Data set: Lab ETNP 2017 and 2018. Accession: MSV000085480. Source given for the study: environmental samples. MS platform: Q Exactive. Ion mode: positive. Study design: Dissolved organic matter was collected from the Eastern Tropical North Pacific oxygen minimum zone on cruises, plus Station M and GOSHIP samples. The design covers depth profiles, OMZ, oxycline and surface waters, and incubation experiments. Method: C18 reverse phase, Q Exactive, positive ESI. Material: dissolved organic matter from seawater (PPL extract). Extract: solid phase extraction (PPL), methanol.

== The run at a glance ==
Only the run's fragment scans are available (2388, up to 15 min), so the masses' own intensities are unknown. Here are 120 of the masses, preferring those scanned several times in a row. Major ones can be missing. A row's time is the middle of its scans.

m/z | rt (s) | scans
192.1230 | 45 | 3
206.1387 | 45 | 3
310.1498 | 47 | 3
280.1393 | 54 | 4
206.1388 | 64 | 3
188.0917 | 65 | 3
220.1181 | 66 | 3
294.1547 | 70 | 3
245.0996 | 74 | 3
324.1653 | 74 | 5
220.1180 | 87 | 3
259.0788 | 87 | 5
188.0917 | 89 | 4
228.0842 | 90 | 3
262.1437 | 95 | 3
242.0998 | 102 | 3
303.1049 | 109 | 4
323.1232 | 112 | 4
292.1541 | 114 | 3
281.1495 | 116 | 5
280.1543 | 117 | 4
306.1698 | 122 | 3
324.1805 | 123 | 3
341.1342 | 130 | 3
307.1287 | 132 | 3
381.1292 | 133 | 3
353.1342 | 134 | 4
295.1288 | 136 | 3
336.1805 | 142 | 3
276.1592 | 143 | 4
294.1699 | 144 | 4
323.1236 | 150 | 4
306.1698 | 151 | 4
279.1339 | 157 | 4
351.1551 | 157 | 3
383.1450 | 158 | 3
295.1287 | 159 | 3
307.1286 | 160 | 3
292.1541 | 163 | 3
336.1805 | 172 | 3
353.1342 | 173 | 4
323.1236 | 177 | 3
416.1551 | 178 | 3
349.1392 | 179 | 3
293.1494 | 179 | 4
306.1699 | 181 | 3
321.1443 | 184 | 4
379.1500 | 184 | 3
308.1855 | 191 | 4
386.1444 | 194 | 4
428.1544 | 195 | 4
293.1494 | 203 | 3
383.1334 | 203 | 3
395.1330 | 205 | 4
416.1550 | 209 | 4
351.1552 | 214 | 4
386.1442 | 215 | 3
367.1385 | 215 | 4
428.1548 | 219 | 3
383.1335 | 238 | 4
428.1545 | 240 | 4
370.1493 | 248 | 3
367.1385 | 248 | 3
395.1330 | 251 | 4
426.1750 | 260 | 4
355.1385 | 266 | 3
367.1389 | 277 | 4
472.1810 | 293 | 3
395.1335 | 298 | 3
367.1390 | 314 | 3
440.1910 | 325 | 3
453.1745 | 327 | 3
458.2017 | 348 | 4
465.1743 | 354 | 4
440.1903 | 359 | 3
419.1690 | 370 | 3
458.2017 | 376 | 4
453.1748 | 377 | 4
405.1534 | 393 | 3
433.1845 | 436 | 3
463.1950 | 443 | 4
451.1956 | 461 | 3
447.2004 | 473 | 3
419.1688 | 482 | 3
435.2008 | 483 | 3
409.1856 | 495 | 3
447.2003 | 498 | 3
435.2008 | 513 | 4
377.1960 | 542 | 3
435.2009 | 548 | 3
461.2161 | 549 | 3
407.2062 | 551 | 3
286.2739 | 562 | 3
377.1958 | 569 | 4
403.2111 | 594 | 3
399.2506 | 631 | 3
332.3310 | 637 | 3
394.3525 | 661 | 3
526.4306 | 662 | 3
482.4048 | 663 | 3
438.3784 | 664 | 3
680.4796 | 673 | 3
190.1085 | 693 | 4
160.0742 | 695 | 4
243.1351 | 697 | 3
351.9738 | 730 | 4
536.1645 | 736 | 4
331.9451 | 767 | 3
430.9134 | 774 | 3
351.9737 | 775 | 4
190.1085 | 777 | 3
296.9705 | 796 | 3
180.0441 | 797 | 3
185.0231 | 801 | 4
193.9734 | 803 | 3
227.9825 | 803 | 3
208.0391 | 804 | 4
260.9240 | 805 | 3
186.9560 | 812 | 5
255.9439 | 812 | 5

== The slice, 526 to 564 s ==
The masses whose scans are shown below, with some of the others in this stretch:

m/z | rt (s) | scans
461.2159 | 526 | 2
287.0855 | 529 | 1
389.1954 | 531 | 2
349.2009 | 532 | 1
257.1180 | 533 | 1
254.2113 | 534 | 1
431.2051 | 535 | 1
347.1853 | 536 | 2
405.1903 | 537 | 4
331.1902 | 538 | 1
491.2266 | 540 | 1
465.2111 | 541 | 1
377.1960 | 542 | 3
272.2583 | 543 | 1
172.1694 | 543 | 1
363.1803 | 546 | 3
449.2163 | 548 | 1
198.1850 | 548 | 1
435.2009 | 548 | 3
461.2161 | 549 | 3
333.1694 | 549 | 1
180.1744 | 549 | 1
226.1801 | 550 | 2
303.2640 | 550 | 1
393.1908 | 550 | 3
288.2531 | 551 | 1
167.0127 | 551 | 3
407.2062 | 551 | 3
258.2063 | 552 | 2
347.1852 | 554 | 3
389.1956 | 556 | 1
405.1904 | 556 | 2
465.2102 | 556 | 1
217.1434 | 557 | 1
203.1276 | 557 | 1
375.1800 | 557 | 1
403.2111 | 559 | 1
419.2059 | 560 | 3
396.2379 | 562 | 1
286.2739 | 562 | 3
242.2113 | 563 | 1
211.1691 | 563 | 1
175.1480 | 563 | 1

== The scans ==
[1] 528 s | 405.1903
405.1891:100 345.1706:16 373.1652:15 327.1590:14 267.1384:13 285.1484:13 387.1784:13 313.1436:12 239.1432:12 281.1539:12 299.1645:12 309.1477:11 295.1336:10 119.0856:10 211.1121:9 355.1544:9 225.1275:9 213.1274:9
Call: Likely formula C22H28O7 ([M+H]+, ion C22H29O7+). Estimated probability 0.83.
Assigned peaks:
  119.0856 C9H11+
  211.1121 C15H15O+ loss of C7H14O6
  213.1274 C15H17O+ loss of C7H12O6
  225.1275 C16H17O+ loss of C6H12O6
  239.1432 C17H19O+ loss of C5H10O6
  267.1384 C18H19O2+ loss of C4H10O5
  281.1539 C19H21O2+ loss of C3H8O5
  285.1484 C18H21O3+ loss of C4H8O4
  295.1336 C19H19O3+
  299.1645 C19H23O3+ loss of C3H6O4
  309.1477 C20H21O3+
  313.1436 C19H21O4+ loss of C3H8O3
  327.1590 C20H23O4+ loss of C2H6O3
  345.1706 C20H25O5+ loss of C2H4O2
  355.1544 C21H23O5+
  373.1652 C21H25O6+ loss of CH4O
  405.1891 C22H29O7+ precursor

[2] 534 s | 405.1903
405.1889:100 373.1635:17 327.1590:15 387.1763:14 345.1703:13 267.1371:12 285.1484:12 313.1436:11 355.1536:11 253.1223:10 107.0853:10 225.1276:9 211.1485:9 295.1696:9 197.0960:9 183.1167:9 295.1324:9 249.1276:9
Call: Composition C22H29O7+; not identified further. A better scan would help confirm this. Estimated probability 0.96.
Assigned peaks:
  107.0853 C8H11+
  183.1167 C14H15+
  197.0960 C14H13O+
  211.1485 C16H19+ loss of C6H10O7
  225.1276 C16H17O+ loss of C6H12O6
  253.1223 C17H17O2+ loss of C5H12O5
  267.1371 C18H19O2+ loss of C4H10O5
  285.1484 C18H21O3+ loss of C4H8O4
  295.1324 C19H19O3+
  295.1696 C20H23O2+ loss of C2H6O5
  313.1436 C19H21O4+ loss of C3H8O3
  327.1590 C20H23O4+ loss of C2H6O3
  345.1703 C20H25O5+ loss of C2H4O2
  355.1536 C21H23O5+
  373.1635 C21H25O6+ loss of CH4O
  405.1889 C22H29O7+ precursor

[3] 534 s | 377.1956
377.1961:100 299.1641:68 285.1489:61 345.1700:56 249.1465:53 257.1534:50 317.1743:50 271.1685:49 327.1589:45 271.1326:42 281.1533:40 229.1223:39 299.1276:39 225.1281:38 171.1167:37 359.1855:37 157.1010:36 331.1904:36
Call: Likely formula C21H28O6 ([M+H]+, ion C21H29O6+). Estimated probability 0.88.
Assigned peaks:
  157.1010 C12H13+
  171.1167 C13H15+
  225.1281 C16H17O+ loss of C5H12O5
  229.1223 C15H17O2+ loss of C6H12O4
  257.1534 C17H21O2+ loss of C4H8O4
  271.1326 C17H19O3+ loss of C4H10O3
  271.1685 C18H23O2+ loss of C3H6O4
  281.1533 C19H21O2+
  285.1489 C18H21O3+ loss of C3H8O3
  299.1276 C18H19O4+
  299.1641 C19H23O3+ loss of C2H6O3
  317.1743 C19H25O4+ loss of C2H4O2
  327.1589 C20H23O4+
  331.1904 C20H27O4+ loss of CH2O2
  345.1700 C20H25O5+ loss of CH4O
  359.1855 C21H27O5+ loss of H2O
  377.1961 C21H29O6+ precursor

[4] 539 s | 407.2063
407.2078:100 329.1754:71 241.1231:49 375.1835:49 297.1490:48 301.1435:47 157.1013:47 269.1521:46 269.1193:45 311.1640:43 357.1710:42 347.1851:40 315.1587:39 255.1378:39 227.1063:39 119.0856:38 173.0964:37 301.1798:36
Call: Likely formula C22H30O7 ([M+H]+, ion C22H31O7+). Estimated probability 0.88.
Assigned peaks:
  119.0856 C9H11+
  157.1013 C12H13+
  173.0964 C12H13O+
  227.1063 C15H15O2+ loss of C7H16O5
  241.1231 C16H17O2+ loss of C6H14O5
  255.1378 C17H19O2+ loss of C5H12O5
  297.1490 C19H21O3+
  301.1435 C18H21O4+ loss of C4H10O3
  301.1798 C19H25O3+ loss of C3H6O4
  311.1640 C20H23O3+
  315.1587 C19H23O4+ loss of C3H8O3
  329.1754 C20H25O4+ loss of C2H6O3
  347.1851 C20H27O5+ loss of C2H4O2
  407.2078 C22H31O7+ precursor

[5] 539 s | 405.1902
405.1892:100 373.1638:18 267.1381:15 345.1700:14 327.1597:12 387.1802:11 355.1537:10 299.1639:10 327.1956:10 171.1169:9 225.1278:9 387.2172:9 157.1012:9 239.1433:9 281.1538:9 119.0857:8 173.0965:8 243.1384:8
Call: Composition C22H29O7+; not identified further. Estimated probability 1.00.
Assigned peaks:
  119.0857 C9H11+
  157.1012 C12H13+
  171.1169 C13H15+
  173.0965 C12H13O+
  225.1278 C16H17O+ loss of C6H12O6
  239.1433 C17H19O+ loss of C5H10O6
  243.1384 C16H19O2+ loss of C6H10O5
  267.1381 C18H19O2+ loss of C4H10O5
  281.1538 C19H21O2+ loss of C3H8O5
  299.1639 C19H23O3+ loss of C3H6O4
  327.1597 C20H23O4+ loss of C2H6O3
  327.1956 C21H27O3+ loss of CH2O4
  345.1700 C20H25O5+ loss of C2H4O2
  355.1537 C21H23O5+
  373.1638 C21H25O6+ loss of CH4O
  387.1802 C22H27O6+ loss of H2O
  405.1892 C22H29O7+ precursor

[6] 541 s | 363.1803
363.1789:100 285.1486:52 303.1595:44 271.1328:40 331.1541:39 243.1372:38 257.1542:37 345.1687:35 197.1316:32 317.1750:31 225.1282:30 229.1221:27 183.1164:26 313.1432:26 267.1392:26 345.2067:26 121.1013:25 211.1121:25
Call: Likely formula C20H26O6 ([M+H]+, ion C20H27O6+). Estimated probability 0.89.
Assigned peaks:
  121.1013 C9H13+
  183.1164 C14H15+ loss of C6H12O6
  197.1316 C15H17+ loss of C5H10O6
  211.1121 C15H15O+ loss of C5H12O5
  225.1282 C16H17O+ loss of C4H10O5
  229.1221 C15H17O2+ loss of C5H10O4
  243.1372 C16H19O2+ loss of C4H8O4
  257.1542 C17H21O2+ loss of C3H6O4
  271.1328 C17H19O3+ loss of C3H8O3
  285.1486 C18H21O3+ loss of C2H6O3
  303.1595 C18H23O4+ loss of C2H4O2
  313.1432 C19H21O4+
  317.1750 C19H25O4+ loss of CH2O2
  331.1541 C19H23O5+ loss of CH4O
  345.1687 C20H25O5+ loss of H2O
  363.1789 C20H27O6+ precursor

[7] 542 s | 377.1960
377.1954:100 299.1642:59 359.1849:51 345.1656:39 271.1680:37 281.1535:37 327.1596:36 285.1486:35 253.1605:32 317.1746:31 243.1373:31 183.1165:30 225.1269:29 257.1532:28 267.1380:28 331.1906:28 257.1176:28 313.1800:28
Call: Likely formula C21H28O6 ([M+H]+, ion C21H29O6+). Estimated probability 0.85.
Assigned peaks:
  183.1165 C14H15+ loss of C7H14O6
  225.1269 C16H17O+ loss of C5H12O5
  243.1373 C16H19O2+ loss of C5H10O4
  257.1176 C16H17O3+ loss of C5H12O3
  257.1532 C17H21O2+ loss of C4H8O4
  267.1380 C18H19O2+
  281.1535 C19H21O2+
  285.1486 C18H21O3+ loss of C3H8O3
  299.1642 C19H23O3+ loss of C2H6O3
  313.1800 C20H25O3+ loss of CH2O2 + H2O
  317.1746 C19H25O4+ loss of C2H4O2
  327.1596 C20H23O4+
  331.1906 C20H27O4+ loss of CH2O2
  359.1849 C21H27O5+ loss of H2O
  377.1954 C21H29O6+ precursor

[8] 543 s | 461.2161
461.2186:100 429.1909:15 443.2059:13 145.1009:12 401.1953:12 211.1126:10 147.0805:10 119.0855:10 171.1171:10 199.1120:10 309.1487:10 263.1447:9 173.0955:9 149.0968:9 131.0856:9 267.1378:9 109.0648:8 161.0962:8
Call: Tentative composition C25H33O8+. Estimated probability 0.86.
Assigned peaks:
  109.0648 C7H9O+
  119.0855 C9H11+
  131.0856 C10H11+
  145.1009 C11H13+
  147.0805 C10H11O+
  149.0968 C10H13O+
  161.0962 C11H13O+
  171.1171 C13H15+
  173.0955 C12H13O+
  199.1120 C14H15O+
  211.1126 C15H15O+
  267.1378 C18H19O2+ loss of C7H14O6
  309.1487 C20H21O3+ loss of C5H12O5
  401.1953 C23H29O6+ loss of C2H4O2
  429.1909 C24H29O7+ loss of CH4O
  443.2059 C25H31O7+ loss of H2O
  461.2186 C25H33O8+ precursor

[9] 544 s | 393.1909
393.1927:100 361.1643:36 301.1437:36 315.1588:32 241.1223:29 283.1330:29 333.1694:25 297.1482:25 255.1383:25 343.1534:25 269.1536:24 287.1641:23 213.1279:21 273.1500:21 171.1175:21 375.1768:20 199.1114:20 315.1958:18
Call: Likely formula C21H28O7 ([M+H]+, ion C21H29O7+). Estimated probability 0.87.
Assigned peaks:
  171.1175 C13H15+
  199.1114 C14H15O+ loss of C7H14O6
  213.1279 C15H17O+ loss of C6H12O6
  241.1223 C16H17O2+ loss of C5H12O5
  255.1383 C17H19O2+ loss of C4H10O5
  269.1536 C18H21O2+ loss of C3H8O5
  283.1330 C18H19O3+
  287.1641 C18H23O3+ loss of C3H6O4
  297.1482 C19H21O3+
  301.1437 C18H21O4+ loss of C3H8O3
  315.1588 C19H23O4+ loss of C2H6O3
  315.1958 C20H27O3+ loss of CH2O4
  333.1694 C19H25O5+ loss of C2H4O2
  343.1534 C20H23O5+
  361.1643 C20H25O6+ loss of CH4O
  393.1927 C21H29O7+ precursor

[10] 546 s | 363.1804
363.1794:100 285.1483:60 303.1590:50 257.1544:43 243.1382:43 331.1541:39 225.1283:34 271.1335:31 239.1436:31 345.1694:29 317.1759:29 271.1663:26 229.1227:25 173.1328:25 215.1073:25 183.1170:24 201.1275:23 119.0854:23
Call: Likely formula C20H26O6 ([M+H]+, ion C20H27O6+). Estimated probability 0.88.
Assigned peaks:
  119.0854 C9H11+
  173.1328 C13H17+ loss of C7H10O6
  183.1170 C14H15+ loss of C6H12O6
  201.1275 C14H17O+ loss of C6H10O5
  215.1073 C14H15O2+ loss of C6H12O4
  225.1283 C16H17O+ loss of C4H10O5
  229.1227 C15H17O2+ loss of C5H10O4
  239.1436 C17H19O+ loss of C3H8O5
  243.1382 C16H19O2+ loss of C4H8O4
  257.1544 C17H21O2+ loss of C3H6O4
  271.1335 C17H19O3+ loss of C3H8O3
  285.1483 C18H21O3+ loss of C2H6O3
  303.1590 C18H23O4+ loss of C2H4O2
  331.1541 C19H23O5+ loss of CH4O
  345.1694 C20H25O5+ loss of H2O
  363.1794 C20H27O6+ precursor

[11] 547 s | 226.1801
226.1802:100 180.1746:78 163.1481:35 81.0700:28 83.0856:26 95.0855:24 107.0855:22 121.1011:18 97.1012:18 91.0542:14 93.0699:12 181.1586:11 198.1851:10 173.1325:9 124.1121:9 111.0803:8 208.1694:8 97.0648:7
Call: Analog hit: Brassylic acid | O=C(O)CCCCCCCCCCCC(=O)O | [M+H-H2O]+ | delta -0.9840 | +HN -O. That gives C13H24NO2+. Probably O replaced by NH (such as acid to amide); the site is not known. Treat the relationship as a lead only.
Assigned peaks:
  81.0700 C6H9+ loss of C7H15NO2
  83.0856 C6H11+ loss of C7H13NO2
  91.0542 C7H7+
  93.0699 C7H9+ loss of C6H15NO2
  95.0855 C7H11+ loss of C6H13NO2
  97.0648 C6H9O+ loss of C7H15NO
  97.1012 C7H13+ loss of C6H11NO2
  107.0855 C8H11+ loss of C5H13NO2
  111.0803 C7H11O+ loss of C6H13NO
  121.1011 C9H13+ loss of C4H11NO2
  124.1121 C8H14N+ loss of C5H10O2
  163.1481 C12H19+ loss of CH5NO2
  173.1325 C13H17+ loss of 2 H2O + NH3
  180.1746 C12H22N+ loss of CH2O2
  181.1586 C12H21O+ loss of CH3NO
  208.1694 C13H22NO+ loss of H2O
  226.1802 C13H24NO2+ precursor

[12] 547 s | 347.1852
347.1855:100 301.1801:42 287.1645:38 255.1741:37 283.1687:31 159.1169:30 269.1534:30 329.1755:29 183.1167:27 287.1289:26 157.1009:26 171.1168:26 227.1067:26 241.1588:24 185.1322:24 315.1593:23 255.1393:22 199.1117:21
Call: Composition C20H27O5+; not identified further. Estimated probability 1.00.
Assigned peaks:
  157.1009 C12H13+ loss of C8H14O5
  159.1169 C12H15+ loss of C8H12O5
  171.1168 C13H15+ loss of C7H12O5
  183.1167 C14H15+ loss of C6H12O5
  185.1322 C14H17+ loss of C6H10O5
  199.1117 C14H15O+ loss of C6H12O4
  227.1067 C15H15O2+ loss of C5H12O3
  241.1588 C17H21O+ loss of C3H6O4
  255.1741 C18H23O+ loss of C2H4O4
  269.1534 C18H21O2+ loss of C2H6O3
  283.1687 C19H23O2+ loss of CH2O2 + H2O
  287.1645 C18H23O3+ loss of C2H4O2
  301.1801 C19H25O3+ loss of CH2O2
  315.1593 C19H23O4+ loss of CH4O
  329.1755 C20H25O4+ loss of H2O
  347.1855 C20H27O5+ precursor

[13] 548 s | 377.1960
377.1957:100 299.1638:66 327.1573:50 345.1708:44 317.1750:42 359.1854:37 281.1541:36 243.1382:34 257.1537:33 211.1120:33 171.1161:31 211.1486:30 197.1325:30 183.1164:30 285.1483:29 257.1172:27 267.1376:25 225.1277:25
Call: Likely formula C21H28O6 ([M+H]+, ion C21H29O6+). Estimated probability 0.89.
Assigned peaks:
  171.1161 C13H15+
  183.1164 C14H15+ loss of C7H14O6
  197.1325 C15H17+ loss of C6H12O6
  211.1120 C15H15O+ loss of C6H14O5
  211.1486 C16H19+ loss of C5H10O6
  225.1277 C16H17O+ loss of C5H12O5
  243.1382 C16H19O2+ loss of C5H10O4
  257.1172 C16H17O3+ loss of C5H12O3
  257.1537 C17H21O2+ loss of C4H8O4
  267.1376 C18H19O2+
  281.1541 C19H21O2+
  285.1483 C18H21O3+ loss of C3H8O3
  299.1638 C19H23O3+ loss of C2H6O3
  317.1750 C19H25O4+ loss of C2H4O2
  359.1854 C21H27O5+ loss of H2O
  377.1957 C21H29O6+ precursor

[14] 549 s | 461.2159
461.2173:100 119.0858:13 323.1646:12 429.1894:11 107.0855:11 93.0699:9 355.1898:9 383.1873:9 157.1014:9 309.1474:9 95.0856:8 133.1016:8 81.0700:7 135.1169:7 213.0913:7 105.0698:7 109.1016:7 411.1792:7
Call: Tentative composition C25H33O8+. A better scan would help confirm this. Estimated probability 0.85.
Assigned peaks:
  81.0700 C6H9+
  93.0699 C7H9+
  95.0856 C7H11+
  105.0698 C8H9+
  107.0855 C8H11+
  109.1016 C8H13+
  119.0858 C9H11+
  133.1016 C10H13+
  135.1169 C10H15+
  157.1014 C12H13+
  213.0913 C14H13O2+
  323.1646 C21H23O3+ loss of C4H10O5
  355.1898 C22H27O4+ loss of C3H6O4
  411.1792 C24H27O6+
  461.2173 C25H33O8+ precursor

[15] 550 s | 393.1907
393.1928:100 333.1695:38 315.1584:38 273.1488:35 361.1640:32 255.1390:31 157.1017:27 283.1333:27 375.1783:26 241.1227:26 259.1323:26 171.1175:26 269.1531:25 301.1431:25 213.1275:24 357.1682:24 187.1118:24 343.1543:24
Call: Composition C21H29O7+; not identified further. Estimated probability 0.95.
Assigned peaks:
  157.1017 C12H13+
  171.1175 C13H15+
  187.1118 C13H15O+
  213.1275 C15H17O+ loss of C6H12O6
  241.1227 C16H17O2+ loss of C5H12O5
  259.1323 C16H19O3+ loss of C5H10O4
  269.1531 C18H21O2+ loss of C3H8O5
  273.1488 C17H21O3+ loss of C4H8O4
  283.1333 C18H19O3+
  301.1431 C18H21O4+ loss of C3H8O3
  315.1584 C19H23O4+ loss of C2H6O3
  333.1695 C19H25O5+ loss of C2H4O2
  343.1543 C20H23O5+
  361.1640 C20H25O6+ loss of CH4O
  393.1928 C21H29O7+ precursor

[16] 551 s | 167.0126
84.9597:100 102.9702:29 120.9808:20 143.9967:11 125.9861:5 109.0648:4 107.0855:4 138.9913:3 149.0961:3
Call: Likely inorganic or metal-containing ion. Estimated probability 0.80.

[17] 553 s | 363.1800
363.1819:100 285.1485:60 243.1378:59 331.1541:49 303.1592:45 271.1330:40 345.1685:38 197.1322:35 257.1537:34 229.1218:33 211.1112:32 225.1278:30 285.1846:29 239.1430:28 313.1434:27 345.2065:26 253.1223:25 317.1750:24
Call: Likely formula C20H26O6 ([M+H]+, ion C20H27O6+). Estimated probability 0.88.
Assigned peaks:
  197.1322 C15H17+ loss of C5H10O6
  211.1112 C15H15O+ loss of C5H12O5
  225.1278 C16H17O+ loss of C4H10O5
  229.1218 C15H17O2+ loss of C5H10O4
  239.1430 C17H19O+ loss of C3H8O5
  243.1378 C16H19O2+ loss of C4H8O4
  253.1223 C17H17O2+
  257.1537 C17H21O2+ loss of C3H6O4
  271.1330 C17H19O3+ loss of C3H8O3
  285.1485 C18H21O3+ loss of C2H6O3
  285.1846 C19H25O2+ loss of CH2O4
  303.1592 C18H23O4+ loss of C2H4O2
  313.1434 C19H21O4+
  317.1750 C19H25O4+ loss of CH2O2
  331.1541 C19H23O5+ loss of CH4O
  363.1819 C20H27O6+ precursor

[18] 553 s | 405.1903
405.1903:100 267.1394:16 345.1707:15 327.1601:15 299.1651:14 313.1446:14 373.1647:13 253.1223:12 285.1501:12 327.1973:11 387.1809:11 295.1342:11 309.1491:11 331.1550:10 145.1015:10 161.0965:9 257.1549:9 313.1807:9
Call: Likely formula C22H28O7 ([M+H]+, ion C22H29O7+). Estimated probability 0.71.
Assigned peaks:
  145.1015 C11H13+
  161.0965 C11H13O+
  253.1223 C17H17O2+ loss of C5H12O5
  299.1651 C19H23O3+ loss of C3H6O4
  309.1491 C20H21O3+
  313.1807 C20H25O3+ loss of C2H4O4
  331.1550 C19H23O5+ loss of C3H6O2
  373.1647 C21H25O6+ loss of CH4O
  387.1809 C22H27O6+ loss of H2O
  405.1903 C22H29O7+ precursor

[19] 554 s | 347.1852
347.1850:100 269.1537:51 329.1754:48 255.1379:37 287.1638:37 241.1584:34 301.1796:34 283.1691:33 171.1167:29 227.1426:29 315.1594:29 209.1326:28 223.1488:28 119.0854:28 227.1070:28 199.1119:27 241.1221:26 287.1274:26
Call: Composition C20H27O5+; not identified further. Estimated probability 0.99.
Assigned peaks:
  119.0854 C9H11+
  171.1167 C13H15+ loss of C7H12O5
  199.1119 C14H15O+ loss of C6H12O4
  209.1326 C16H17+ loss of C4H10O5
  223.1488 C17H19+ loss of C3H8O5
  227.1070 C15H15O2+ loss of C5H12O3
  227.1426 C16H19O+ loss of C4H8O4
  241.1221 C16H17O2+ loss of C4H10O3
  241.1584 C17H21O+ loss of C3H6O4
  255.1379 C17H19O2+ loss of C3H8O3
  269.1537 C18H21O2+ loss of C2H6O3
  283.1691 C19H23O2+ loss of CH2O2 + H2O
  287.1274 C17H19O4+ loss of C3H8O
  287.1638 C18H23O3+ loss of C2H4O2
  301.1796 C19H25O3+ loss of CH2O2
  315.1594 C19H23O4+ loss of CH4O
  329.1754 C20H25O4+ loss of H2O
  347.1850 C20H27O5+ precursor

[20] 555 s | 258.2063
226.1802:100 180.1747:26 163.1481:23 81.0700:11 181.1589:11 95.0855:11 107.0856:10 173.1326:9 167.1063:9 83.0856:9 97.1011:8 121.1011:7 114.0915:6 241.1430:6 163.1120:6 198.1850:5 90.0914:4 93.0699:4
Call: Likely formula C14H27NO3 ([M+H]+, ion C14H28NO3+). Estimated probability 0.99.
Ranked candidates for C14H27NO3 [M+H]+:
  COC(=O)CCCCCCCCCCCC(N)=O (in silico) (9%)
  14-amino-14-oxotetradecanoic acid, NC(=O)CCCCCCCCCCCCC(=O)O (in silico) (3%)
  none of these (88%)
Assigned peaks:
  81.0700 C6H9+ loss of C8H19NO3
  83.0856 C6H11+ loss of C8H17NO3
  90.0914 C4H12NO+ loss of C10H16O2
  93.0699 C7H9+
  95.0855 C7H11+ loss of C7H17NO3
  97.1011 C7H13+ loss of C7H15NO3
  107.0856 C8H11+
  114.0915 C6H12NO+ loss of C8H16O2
  121.1011 C9H13+
  163.1120 C11H15O+
  163.1481 C12H19+
  173.1326 C13H17+
  180.1747 C12H22N+ loss of C2H6O3
  181.1589 C12H21O+ loss of C2H7NO2
  198.1850 C12H24NO+ loss of C2H4O2
  226.1802 C13H24NO2+ loss of CH4O

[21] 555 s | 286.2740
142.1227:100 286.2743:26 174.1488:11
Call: Composition C17H36NO2+; not identified further. Estimated probability 0.99.
Assigned peaks:
  142.1227 C8H16NO+ loss of C9H20O
  174.1488 C9H20NO2+ loss of C8H16
  286.2743 C17H36NO2+ precursor

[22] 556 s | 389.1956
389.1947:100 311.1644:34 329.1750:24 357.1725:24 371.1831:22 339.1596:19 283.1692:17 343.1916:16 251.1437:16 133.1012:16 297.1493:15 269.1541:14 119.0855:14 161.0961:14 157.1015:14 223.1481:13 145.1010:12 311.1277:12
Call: This mass peaks at the same time as that of scan 4, and together they fit one molecule, C22H30O7, as [M+H]+ there and [M+H-H2O]+ here. Without that clue: Likely Quassin, COC1=CC(C)C2CC3OC(=O)CC4C(C)=C(OC)C(=O)C(C2(C)C1=O)C34C (C22H28O6, [M+H]+). Estimated probability 0.78.
Ranked candidates for C22H28O6 [M+H]+:
  Quassin, COC1=CC(C)C2CC3OC(=O)CC4C(C)=C(OC)C(=O)C(C2(C)C1=O)C34C (78%)
  COC1=CC(C)C2CC3OC(=O)C=C4C(C)C5OCOC5C(C43C)C2(C)C1=O (4%)
  none of these (18%)
Assigned peaks:
  119.0855 C9H11+
  133.1012 C10H13+
  145.1010 C11H13+
  157.1015 C12H13+
  161.0961 C11H13O+
  223.1481 C17H19+ loss of C5H10O6
  251.1437 C18H19O+ loss of C4H10O5
  269.1541 C18H21O2+ loss of C4H8O4
  283.1692 C19H23O2+ loss of C3H6O4
  297.1493 C19H21O3+ loss of C3H8O3
  311.1277 C19H19O4+
  311.1644 C20H23O3+ loss of C2H6O3
  329.1750 C20H25O4+ loss of C2H4O2
  339.1596 C21H23O4+
  389.1947 C22H29O6+ precursor

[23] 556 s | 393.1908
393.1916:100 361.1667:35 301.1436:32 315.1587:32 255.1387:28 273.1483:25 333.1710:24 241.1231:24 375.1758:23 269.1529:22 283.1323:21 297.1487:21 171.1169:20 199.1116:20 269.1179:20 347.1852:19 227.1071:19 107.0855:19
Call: Likely formula C21H28O7 ([M+H]+, ion C21H29O7+). Estimated probability 0.83.
Assigned peaks:
  107.0855 C8H11+
  171.1169 C13H15+
  199.1116 C14H15O+ loss of C7H14O6
  227.1071 C15H15O2+ loss of C6H14O5
  241.1231 C16H17O2+ loss of C5H12O5
  255.1387 C17H19O2+ loss of C4H10O5
  269.1529 C18H21O2+ loss of C3H8O5
  273.1483 C17H21O3+ loss of C4H8O4
  283.1323 C18H19O3+
  297.1487 C19H21O3+
  301.1436 C18H21O4+ loss of C3H8O3
  315.1587 C19H23O4+ loss of C2H6O3
  347.1852 C20H27O5+ loss of CH2O2
  393.1916 C21H29O7+ precursor

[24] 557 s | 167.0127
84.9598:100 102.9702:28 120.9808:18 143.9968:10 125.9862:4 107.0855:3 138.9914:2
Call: Likely inorganic or metal-containing ion. Estimated probability 0.80.

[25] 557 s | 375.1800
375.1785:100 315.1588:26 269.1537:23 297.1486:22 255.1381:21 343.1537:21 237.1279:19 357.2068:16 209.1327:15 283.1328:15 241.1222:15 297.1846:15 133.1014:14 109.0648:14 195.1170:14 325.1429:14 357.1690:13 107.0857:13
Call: Composition C21H27O6+; not identified further. Estimated probability 1.00.
Assigned peaks:
  107.0857 C8H11+
  109.0648 C7H9O+
  133.1014 C10H13+
  195.1170 C15H15+ loss of C6H12O6
  209.1327 C16H17+ loss of C5H10O6
  237.1279 C17H17O+ loss of C4H10O5
  241.1222 C16H17O2+ loss of C5H10O4
  255.1381 C17H19O2+ loss of C4H8O4
  269.1537 C18H21O2+ loss of C3H6O4
  283.1328 C18H19O3+ loss of C3H8O3
  297.1486 C19H21O3+ loss of C2H6O3
  297.1846 C20H25O2+ loss of CH2O4
  315.1588 C19H23O4+ loss of C2H4O2
  325.1429 C20H21O4+
  343.1537 C20H23O5+ loss of CH4O
  357.1690 C21H25O5+ loss of H2O
  375.1785 C21H27O6+ precursor

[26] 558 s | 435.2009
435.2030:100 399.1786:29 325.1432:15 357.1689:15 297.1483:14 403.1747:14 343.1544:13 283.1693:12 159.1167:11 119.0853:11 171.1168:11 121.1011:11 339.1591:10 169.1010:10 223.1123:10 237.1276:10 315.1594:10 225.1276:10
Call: Composition C23H31O8+; not identified further. Estimated probability 0.96.
Assigned peaks:
  119.0853 C9H11+
  121.1011 C9H13+
  159.1167 C12H15+
  169.1010 C13H13+
  171.1168 C13H15+
  223.1123 C16H15O+
  225.1276 C16H17O+
  237.1276 C17H17O+ loss of C6H14O7
  283.1693 C19H23O2+ loss of C4H8O6
  297.1483 C19H21O3+ loss of C4H10O5
  315.1594 C19H23O4+ loss of C4H8O4
  325.1432 C20H21O4+
  339.1591 C21H23O4+
  343.1544 C20H23O5+ loss of C3H8O3
  357.1689 C21H25O5+ loss of C2H6O3
  403.1747 C22H27O7+ loss of CH4O
  435.2030 C23H31O8+ precursor

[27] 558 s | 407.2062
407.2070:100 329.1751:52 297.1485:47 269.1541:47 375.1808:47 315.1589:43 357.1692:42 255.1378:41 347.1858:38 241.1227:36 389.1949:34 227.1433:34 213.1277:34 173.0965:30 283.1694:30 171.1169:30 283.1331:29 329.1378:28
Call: Likely formula C22H30O7 ([M+H]+, ion C22H31O7+). Estimated probability 0.82.
Assigned peaks:
  171.1169 C13H15+
  173.0965 C12H13O+
  213.1277 C15H17O+ loss of C7H14O6
  227.1433 C16H19O+ loss of C6H12O6
  241.1227 C16H17O2+ loss of C6H14O5
  255.1378 C17H19O2+ loss of C5H12O5
  269.1541 C18H21O2+ loss of C4H10O5
  283.1694 C19H23O2+ loss of C3H8O5
  297.1485 C19H21O3+
  315.1589 C19H23O4+ loss of C3H8O3
  329.1378 C19H21O5+
  329.1751 C20H25O4+ loss of C2H6O3
  347.1858 C20H27O5+ loss of C2H4O2
  357.1692 C21H25O5+
  375.1808 C21H27O6+ loss of CH4O
  389.1949 C22H29O6+ loss of H2O
  407.2070 C22H31O7+ precursor

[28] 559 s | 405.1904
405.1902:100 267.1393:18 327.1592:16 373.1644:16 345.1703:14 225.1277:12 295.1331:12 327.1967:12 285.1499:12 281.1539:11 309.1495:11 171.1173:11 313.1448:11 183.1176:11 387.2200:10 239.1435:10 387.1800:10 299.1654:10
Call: Composition C22H29O7+; not identified further. Estimated probability 1.00.
Assigned peaks:
  171.1173 C13H15+
  183.1176 C14H15+
  225.1277 C16H17O+ loss of C6H12O6
  239.1435 C17H19O+ loss of C5H10O6
  281.1539 C19H21O2+ loss of C3H8O5
  295.1331 C19H19O3+
  309.1495 C20H21O3+
  327.1592 C20H23O4+ loss of C2H6O3
  345.1703 C20H25O5+ loss of C2H4O2
  373.1644 C21H25O6+ loss of CH4O
  387.1800 C22H27O6+ loss of H2O
  405.1902 C22H29O7+ precursor

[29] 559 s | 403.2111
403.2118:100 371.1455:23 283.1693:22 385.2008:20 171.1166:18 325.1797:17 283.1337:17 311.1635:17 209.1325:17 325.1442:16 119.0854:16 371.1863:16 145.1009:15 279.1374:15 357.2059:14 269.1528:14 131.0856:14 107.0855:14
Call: Composition C23H31O6+; not identified further. Estimated probability 0.98.
Assigned peaks:
  107.0855 C8H11+
  119.0854 C9H11+
  131.0856 C10H11+
  145.1009 C11H13+
  171.1166 C13H15+
  209.1325 C16H17+ loss of C7H14O6
  269.1528 C18H21O2+ loss of C5H10O4
  283.1337 C18H19O3+ loss of C5H12O3
  283.1693 C19H23O2+ loss of C4H8O4
  311.1635 C20H23O3+ loss of C3H8O3
  325.1442 C20H21O4+
  325.1797 C21H25O3+ loss of C2H6O3
  357.2059 C22H29O4+ loss of CH2O2
  371.1863 C22H27O5+ loss of CH4O
  385.2008 C23H29O5+ loss of H2O
  403.2118 C23H31O6+ precursor

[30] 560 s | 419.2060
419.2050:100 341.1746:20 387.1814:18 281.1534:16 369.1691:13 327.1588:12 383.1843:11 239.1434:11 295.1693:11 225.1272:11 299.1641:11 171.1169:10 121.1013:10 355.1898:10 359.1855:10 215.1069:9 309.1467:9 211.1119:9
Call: Composition C23H31O7+; not identified further. Estimated probability 1.00.
Assigned peaks:
  121.1013 C9H13+
  171.1169 C13H15+
  211.1119 C15H15O+
  215.1069 C14H15O2+
  225.1272 C16H17O+ loss of C7H14O6
  239.1434 C17H19O+ loss of C6H12O6
  281.1534 C19H21O2+ loss of C4H10O5
  295.1693 C20H23O2+ loss of C3H8O5
  299.1641 C19H23O3+ loss of C4H8O4
  327.1588 C20H23O4+ loss of C3H8O3
  341.1746 C21H25O4+ loss of C2H6O3
  355.1898 C22H27O4+ loss of CH2O2 + H2O
  359.1855 C21H27O5+ loss of C2H4O2
  369.1691 C22H25O5+
  383.1843 C23H27O5+ loss of 2 H2O
  419.2050 C23H31O7+ precursor

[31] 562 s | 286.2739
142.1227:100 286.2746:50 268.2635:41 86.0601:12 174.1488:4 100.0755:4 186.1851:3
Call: Composition C17H36NO2+; not identified further. Estimated probability 0.99.
Assigned peaks:
  86.0601 C4H8NO+
  142.1227 C8H16NO+ loss of C9H20O
  174.1488 C9H20NO2+ loss of C8H16
  268.2635 C17H34NO+ loss of H2O
  286.2746 C17H36NO2+ precursor

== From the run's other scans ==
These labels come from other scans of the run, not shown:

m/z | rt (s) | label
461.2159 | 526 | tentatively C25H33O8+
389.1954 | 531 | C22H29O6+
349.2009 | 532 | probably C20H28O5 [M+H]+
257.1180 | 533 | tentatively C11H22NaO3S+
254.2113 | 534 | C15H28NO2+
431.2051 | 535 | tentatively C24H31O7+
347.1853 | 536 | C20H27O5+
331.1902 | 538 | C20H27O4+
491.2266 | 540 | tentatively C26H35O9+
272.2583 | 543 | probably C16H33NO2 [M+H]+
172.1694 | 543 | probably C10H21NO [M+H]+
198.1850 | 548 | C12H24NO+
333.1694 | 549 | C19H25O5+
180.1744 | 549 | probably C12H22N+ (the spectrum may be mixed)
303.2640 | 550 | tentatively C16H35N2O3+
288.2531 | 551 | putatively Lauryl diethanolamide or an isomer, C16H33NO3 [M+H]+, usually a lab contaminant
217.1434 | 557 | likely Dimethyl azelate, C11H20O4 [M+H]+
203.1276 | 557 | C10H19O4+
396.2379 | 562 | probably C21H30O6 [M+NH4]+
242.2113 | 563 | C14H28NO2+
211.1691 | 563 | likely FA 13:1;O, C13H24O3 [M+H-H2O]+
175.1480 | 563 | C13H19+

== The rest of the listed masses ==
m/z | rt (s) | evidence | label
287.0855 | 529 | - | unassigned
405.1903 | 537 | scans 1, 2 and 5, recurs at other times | probably C22H28O7 [M+H]+ (perhaps background, or a peak's tail)
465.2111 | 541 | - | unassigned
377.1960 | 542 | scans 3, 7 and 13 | probably C21H28O6 [M+H]+
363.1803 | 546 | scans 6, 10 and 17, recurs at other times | probably C20H26O6 [M+H]+ (perhaps background, or a peak's tail)
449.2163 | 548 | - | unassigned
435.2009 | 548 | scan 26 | C23H31O8+
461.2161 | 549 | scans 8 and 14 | tentatively C25H33O8+
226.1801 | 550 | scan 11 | C13H24NO2+
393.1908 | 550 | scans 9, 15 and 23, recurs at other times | probably C21H28O7 [M+H]+ (perhaps background, or a peak's tail)
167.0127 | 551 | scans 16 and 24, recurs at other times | probably an inorganic or metal-containing ion (perhaps background, or a peak's tail)
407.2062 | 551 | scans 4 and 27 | probably C22H30O7 [M+H]+
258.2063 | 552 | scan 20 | probably C14H27NO3 [M+H]+
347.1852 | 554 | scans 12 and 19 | C20H27O5+
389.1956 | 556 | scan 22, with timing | likely Quassin, C22H28O6 [M+H]+, though it may just be [M+H-H2O]+ of the molecule that gives 407.2062 (C22H30O7)
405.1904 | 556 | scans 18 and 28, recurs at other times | probably C22H28O7 [M+H]+ (perhaps background, or a peak's tail)
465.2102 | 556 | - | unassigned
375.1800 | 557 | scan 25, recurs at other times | C21H27O6+ (perhaps background, or a peak's tail)
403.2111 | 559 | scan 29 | C23H31O6+
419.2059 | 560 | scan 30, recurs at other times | C23H31O7+ (perhaps background, or a peak's tail)
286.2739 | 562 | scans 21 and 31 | C17H36NO2+